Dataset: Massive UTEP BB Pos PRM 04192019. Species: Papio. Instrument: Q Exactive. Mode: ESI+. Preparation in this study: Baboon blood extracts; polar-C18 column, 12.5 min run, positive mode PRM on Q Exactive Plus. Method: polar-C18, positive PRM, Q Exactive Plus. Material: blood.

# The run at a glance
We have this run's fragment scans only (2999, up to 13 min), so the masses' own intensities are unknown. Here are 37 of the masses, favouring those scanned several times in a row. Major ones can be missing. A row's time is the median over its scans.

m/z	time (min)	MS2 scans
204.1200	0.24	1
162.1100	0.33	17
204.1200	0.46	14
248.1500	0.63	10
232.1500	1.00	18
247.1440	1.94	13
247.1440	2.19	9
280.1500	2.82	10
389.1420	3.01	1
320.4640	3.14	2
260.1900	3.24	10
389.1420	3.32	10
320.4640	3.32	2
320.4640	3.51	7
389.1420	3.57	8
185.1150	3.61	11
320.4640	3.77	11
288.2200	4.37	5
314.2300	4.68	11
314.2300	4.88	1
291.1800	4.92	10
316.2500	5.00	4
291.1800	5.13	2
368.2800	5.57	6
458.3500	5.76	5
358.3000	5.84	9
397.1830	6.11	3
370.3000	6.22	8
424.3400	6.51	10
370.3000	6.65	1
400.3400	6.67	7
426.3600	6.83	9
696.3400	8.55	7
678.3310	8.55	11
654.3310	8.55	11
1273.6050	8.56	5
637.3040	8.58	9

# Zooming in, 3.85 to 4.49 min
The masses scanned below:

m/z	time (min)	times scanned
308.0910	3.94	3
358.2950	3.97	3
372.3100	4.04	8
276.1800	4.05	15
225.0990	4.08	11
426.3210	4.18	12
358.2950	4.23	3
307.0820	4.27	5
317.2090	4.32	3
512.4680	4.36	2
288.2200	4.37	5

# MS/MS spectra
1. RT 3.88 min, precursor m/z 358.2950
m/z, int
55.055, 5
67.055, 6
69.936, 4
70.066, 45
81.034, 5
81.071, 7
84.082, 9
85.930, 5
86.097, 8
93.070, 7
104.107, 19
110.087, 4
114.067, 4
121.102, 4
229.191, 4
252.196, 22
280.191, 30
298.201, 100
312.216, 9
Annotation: Ion formula probably C20H40NO4+. This scan alone may not settle the call. Much of the strong signal is not assigned to this ion.

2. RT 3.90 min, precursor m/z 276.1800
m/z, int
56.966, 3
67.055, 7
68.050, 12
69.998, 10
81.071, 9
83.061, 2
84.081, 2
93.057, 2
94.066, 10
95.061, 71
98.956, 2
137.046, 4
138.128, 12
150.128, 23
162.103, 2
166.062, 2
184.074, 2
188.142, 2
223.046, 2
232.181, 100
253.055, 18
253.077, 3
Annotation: Fragments with one fitting formula: 150.128 C10H16N+, 95.061 C5H7N2+, 94.066 C6H8N+, 81.071 C6H9+, 68.050 C4H6N+, 67.055 C5H7+. No formula scored well. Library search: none.

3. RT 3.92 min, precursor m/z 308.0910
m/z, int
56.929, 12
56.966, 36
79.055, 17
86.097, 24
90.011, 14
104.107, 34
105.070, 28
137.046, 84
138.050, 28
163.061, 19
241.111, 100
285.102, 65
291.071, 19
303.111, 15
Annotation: Fragments with one fitting formula: 105.070 C8H9+, 104.107 C5H14NO+, 86.097 C5H12N+, 79.055 C6H7+. No formula scored well. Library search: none.

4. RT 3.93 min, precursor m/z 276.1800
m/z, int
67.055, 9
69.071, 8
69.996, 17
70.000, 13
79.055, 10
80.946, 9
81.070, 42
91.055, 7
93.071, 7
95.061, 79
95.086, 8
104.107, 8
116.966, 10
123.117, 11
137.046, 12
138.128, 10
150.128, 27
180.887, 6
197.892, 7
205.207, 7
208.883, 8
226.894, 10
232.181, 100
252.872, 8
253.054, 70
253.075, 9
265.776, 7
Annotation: Fragments with one fitting formula: 150.128 C10H16N+, 138.128 C9H16N+, 104.107 C5H14NO+, 95.086 C7H11+, 95.061 C5H7N2+, 93.071 C7H9+, 91.055 C7H7+, 81.070 C6H9+, 79.055 C6H7+, 69.071 C5H9+, 67.055 C5H7+. No formula scored well. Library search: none.

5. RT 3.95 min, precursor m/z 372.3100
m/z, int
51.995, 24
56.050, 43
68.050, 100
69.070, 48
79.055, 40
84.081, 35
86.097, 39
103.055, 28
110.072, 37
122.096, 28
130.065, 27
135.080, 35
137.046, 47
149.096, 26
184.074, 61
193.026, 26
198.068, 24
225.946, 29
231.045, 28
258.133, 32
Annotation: Fragments with one fitting formula: 103.055 C8H7+, 86.097 C5H12N+, 84.081 C5H10N+, 79.055 C6H7+, 69.070 C5H9+, 68.050 C4H6N+, 56.050 C3H6N+. No formula scored well. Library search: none.

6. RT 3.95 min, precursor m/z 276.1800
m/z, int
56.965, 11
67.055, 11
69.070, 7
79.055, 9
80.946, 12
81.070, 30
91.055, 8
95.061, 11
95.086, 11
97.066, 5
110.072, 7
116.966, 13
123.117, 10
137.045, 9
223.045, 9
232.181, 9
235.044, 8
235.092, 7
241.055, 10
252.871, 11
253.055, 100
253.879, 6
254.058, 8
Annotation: Fragments with one fitting formula: 95.086 C7H11+, 95.061 C5H7N2+, 91.055 C7H7+, 81.070 C6H9+, 79.055 C6H7+, 69.070 C5H9+, 67.055 C5H7+. No formula scored well. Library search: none.

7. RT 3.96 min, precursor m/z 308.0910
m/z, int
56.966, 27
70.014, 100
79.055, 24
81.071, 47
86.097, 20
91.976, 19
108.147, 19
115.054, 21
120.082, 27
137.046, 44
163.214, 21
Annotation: Fragments with one fitting formula: 120.082 C8H10N+, 86.097 C5H12N+, 81.071 C6H9+, 79.055 C6H7+. No formula scored well. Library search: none.

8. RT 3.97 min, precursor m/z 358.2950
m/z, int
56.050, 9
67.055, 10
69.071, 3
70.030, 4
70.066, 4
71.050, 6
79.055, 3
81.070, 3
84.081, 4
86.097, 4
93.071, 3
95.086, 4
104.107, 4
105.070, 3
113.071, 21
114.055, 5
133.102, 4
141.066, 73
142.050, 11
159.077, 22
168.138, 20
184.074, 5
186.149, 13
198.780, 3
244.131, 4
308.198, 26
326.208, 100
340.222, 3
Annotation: Ion formula probably C20H40NO4+. This scan alone may not settle the call. Much of the strong signal is not assigned to this ion.

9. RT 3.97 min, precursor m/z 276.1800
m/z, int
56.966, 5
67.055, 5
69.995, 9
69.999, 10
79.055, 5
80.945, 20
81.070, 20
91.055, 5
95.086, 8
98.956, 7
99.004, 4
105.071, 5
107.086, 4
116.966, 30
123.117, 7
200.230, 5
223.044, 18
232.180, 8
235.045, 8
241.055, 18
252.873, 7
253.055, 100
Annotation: Fragments with one fitting formula: 123.117 C9H15+, 95.086 C7H11+, 91.055 C7H7+, 81.070 C6H9+, 67.055 C5H7+. No formula scored well. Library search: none.

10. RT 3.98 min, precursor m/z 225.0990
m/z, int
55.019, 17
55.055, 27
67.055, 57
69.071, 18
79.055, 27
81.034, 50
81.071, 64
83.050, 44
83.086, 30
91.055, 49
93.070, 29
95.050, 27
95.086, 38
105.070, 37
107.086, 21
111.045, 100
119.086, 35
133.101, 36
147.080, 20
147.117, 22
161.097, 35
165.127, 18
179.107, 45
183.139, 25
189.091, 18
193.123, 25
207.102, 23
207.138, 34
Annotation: Fragments with one fitting formula: 133.101 C10H13+, 119.086 C9H11+, 107.086 C8H11+, 105.070 C8H9+, 95.086 C7H11+, 93.070 C7H9+, 91.055 C7H7+, 83.086 C6H11+, 81.071 C6H9+, 79.055 C6H7+, 69.071 C5H9+, 67.055 C5H7+, 55.055 C4H7+, 55.019 C3H3O+. Ranked ion formulas (unconfirmed): C9H13N4O3+, score 0.09. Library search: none.

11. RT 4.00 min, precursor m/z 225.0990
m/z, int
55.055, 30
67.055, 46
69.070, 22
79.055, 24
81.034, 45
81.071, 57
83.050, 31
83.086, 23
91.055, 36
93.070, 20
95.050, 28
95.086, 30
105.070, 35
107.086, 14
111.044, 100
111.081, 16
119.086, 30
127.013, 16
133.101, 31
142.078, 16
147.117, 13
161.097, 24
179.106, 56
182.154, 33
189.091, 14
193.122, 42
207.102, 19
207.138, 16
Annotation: Fragments with one fitting formula: 133.101 C10H13+, 119.086 C9H11+, 107.086 C8H11+, 105.070 C8H9+, 95.086 C7H11+, 93.070 C7H9+, 91.055 C7H7+, 83.086 C6H11+, 81.071 C6H9+, 79.055 C6H7+, 69.070 C5H9+, 67.055 C5H7+, 55.055 C4H7+. No formula scored well. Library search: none.

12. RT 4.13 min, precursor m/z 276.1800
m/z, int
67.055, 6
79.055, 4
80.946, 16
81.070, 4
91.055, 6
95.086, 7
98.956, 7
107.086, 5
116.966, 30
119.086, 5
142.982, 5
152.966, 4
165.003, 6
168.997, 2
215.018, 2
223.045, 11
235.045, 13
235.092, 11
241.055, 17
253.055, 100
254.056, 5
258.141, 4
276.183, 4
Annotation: Ion formula probably C13H26NO5+. This spectrum alone may not be enough to confirm it. Much of the strong signal is not assigned to this ion.

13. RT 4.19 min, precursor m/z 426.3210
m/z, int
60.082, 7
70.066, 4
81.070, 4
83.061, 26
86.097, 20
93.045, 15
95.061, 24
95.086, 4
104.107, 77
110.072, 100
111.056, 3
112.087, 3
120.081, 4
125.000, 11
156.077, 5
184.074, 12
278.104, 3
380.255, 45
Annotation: Fragments with one fitting formula: 104.107 C5H14NO+, 95.061 C5H7N2+, 86.097 C5H12N+, 83.061 C4H7N2+, 60.082 C3H10N+. No formula scored well. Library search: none.

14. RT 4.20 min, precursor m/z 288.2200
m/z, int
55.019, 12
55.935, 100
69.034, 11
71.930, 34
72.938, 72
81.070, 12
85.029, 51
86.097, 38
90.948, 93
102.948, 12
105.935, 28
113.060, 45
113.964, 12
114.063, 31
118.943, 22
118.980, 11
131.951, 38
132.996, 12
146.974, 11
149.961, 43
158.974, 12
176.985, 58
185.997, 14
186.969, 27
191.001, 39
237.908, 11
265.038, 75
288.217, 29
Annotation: Fragments with one fitting formula: 86.097 C5H12N+, 85.029 C4H5O2+, 81.070 C6H9+, 55.019 C3H3O+. No formula scored well. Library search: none.

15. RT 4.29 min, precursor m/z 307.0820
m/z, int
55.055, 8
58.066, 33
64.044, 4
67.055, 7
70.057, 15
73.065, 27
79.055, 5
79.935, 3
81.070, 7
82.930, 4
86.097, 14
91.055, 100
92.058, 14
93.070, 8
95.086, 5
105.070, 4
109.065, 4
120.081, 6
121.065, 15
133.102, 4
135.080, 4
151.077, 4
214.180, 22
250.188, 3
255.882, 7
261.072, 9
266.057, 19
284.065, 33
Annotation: Ion formula C16H11N4O3+; adduct and structure open. This scan alone may not settle the call.

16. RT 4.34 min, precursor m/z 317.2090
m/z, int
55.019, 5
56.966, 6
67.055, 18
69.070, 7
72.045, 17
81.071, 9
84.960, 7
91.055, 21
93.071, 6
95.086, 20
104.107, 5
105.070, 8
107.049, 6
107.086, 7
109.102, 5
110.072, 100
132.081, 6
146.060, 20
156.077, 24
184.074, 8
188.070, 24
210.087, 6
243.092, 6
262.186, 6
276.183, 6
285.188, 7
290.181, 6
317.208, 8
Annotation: Ion formula probably C20H29O3+. This scan alone may not settle the call. Confidence 0.80.
Peak assignments: 55.019: C3H3O+; 67.055: C5H7+; 69.070: C5H9+; 81.071: C6H9+; 91.055: C7H7+; 93.071: C7H9+; 95.086: C7H11+; 105.070: C8H9+; 107.049: C7H7O+; 107.086: C8H11+; 109.102: C8H13+; 285.188: C19H25O2+ (loss of CH4O)

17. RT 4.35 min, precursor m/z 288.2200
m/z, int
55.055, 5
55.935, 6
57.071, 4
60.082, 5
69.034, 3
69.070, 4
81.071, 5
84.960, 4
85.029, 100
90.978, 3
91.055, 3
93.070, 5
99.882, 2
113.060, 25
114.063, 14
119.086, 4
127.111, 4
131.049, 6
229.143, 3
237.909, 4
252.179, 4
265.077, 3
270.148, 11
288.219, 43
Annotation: Ion formula probably C15H30NO4+. Confidence 0.80.
Peak assignments: 55.055: C4H7+; 60.082: C3H10N+; 69.070: C5H9+; 81.071: C6H9+; 85.029: C4H5O2+; 93.070: C7H9+; 113.060: C6H9O2+; 131.049: C9H7O+; 288.219: C15H30NO4+ (precursor)

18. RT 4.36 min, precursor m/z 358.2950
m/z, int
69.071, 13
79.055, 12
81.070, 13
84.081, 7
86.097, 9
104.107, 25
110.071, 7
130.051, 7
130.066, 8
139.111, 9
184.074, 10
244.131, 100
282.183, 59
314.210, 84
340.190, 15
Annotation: Ion formula probably C20H40NO4+. This scan alone may not settle the call. Much of the strong signal is not assigned to this ion.

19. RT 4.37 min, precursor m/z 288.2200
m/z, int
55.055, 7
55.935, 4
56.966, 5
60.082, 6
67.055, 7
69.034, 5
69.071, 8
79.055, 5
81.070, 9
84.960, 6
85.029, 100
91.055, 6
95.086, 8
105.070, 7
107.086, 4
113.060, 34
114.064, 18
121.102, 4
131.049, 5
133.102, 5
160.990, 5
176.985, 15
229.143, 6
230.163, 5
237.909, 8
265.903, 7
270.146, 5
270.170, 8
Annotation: Ion formula probably C15H30NO4+. Confidence 0.80.
Peak assignments: 55.055: C4H7+; 60.082: C3H10N+; 67.055: C5H7+; 69.034: C4H5O+; 69.071: C5H9+; 79.055: C6H7+; 81.070: C6H9+; 85.029: C4H5O2+; 91.055: C7H7+; 95.086: C7H11+; 105.070: C8H9+; 107.086: C8H11+; 113.060: C6H9O2+; 121.102: C9H13+; 131.049: C9H7O+; 133.102: C10H13+; 229.143: C12H21O4+ (loss of C3H9N)

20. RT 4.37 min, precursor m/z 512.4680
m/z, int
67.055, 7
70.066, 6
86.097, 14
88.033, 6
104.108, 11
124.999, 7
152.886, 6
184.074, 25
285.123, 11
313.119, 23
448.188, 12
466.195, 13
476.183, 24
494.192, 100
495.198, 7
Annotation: Fragments with one fitting formula: 104.108 C5H14NO+, 86.097 C5H12N+, 70.066 C4H8N+, 67.055 C5H7+. No formula scored well. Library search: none.

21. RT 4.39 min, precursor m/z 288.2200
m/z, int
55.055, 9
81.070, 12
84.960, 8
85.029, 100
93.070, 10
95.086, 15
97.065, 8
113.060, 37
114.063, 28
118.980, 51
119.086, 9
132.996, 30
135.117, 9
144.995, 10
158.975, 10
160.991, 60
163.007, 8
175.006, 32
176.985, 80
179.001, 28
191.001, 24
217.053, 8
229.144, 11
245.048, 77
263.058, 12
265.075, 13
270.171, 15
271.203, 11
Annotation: Fragments with one fitting formula: 95.086 C7H11+, 85.029 C4H5O2+, 81.070 C6H9+, 55.055 C4H7+. No formula scored well. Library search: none.

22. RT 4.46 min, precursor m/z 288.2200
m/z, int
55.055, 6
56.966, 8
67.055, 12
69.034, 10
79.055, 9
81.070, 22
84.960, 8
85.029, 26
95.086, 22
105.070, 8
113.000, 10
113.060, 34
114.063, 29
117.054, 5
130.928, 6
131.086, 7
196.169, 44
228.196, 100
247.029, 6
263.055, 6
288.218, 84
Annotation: Ion formula probably C15H30NO4+. Confidence 0.71.
Peak assignments: 55.055: C4H7+; 67.055: C5H7+; 69.034: C4H5O+; 79.055: C6H7+; 81.070: C6H9+; 85.029: C4H5O2+; 95.086: C7H11+; 105.070: C8H9+; 113.060: C6H9O2+; 117.054: C5H9O3+; 131.086: C10H11+; 196.169: C12H22NO+ (loss of C3H8O3); 228.196: C13H26NO2+ (loss of C2H4O2); 288.218: C15H30NO4+ (precursor)

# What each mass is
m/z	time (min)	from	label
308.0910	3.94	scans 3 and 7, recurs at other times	unassigned (perhaps background, or a peak's tail)
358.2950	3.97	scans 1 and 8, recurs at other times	tentatively C20H40NO4+ (the spectrum may be mixed) (perhaps background, or a peak's tail)
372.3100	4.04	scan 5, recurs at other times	unassigned (perhaps background, or a peak's tail)
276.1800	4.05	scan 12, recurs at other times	tentatively C13H26NO5+ (the spectrum may be mixed) (perhaps background, or a peak's tail)
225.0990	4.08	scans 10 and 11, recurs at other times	unassigned (perhaps background, or a peak's tail)
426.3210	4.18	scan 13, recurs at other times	unassigned (perhaps background, or a peak's tail)
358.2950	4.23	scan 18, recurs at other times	tentatively C20H40NO4+ (the spectrum may be mixed) (perhaps background, or a peak's tail)
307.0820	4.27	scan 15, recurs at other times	probably C16H11N4O3+ (perhaps background, or a peak's tail)
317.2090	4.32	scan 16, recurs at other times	tentatively C20H29O3+ (perhaps background, or a peak's tail)
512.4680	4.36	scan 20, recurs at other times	unassigned (perhaps background, or a peak's tail)
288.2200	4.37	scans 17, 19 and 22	tentatively C15H30NO4+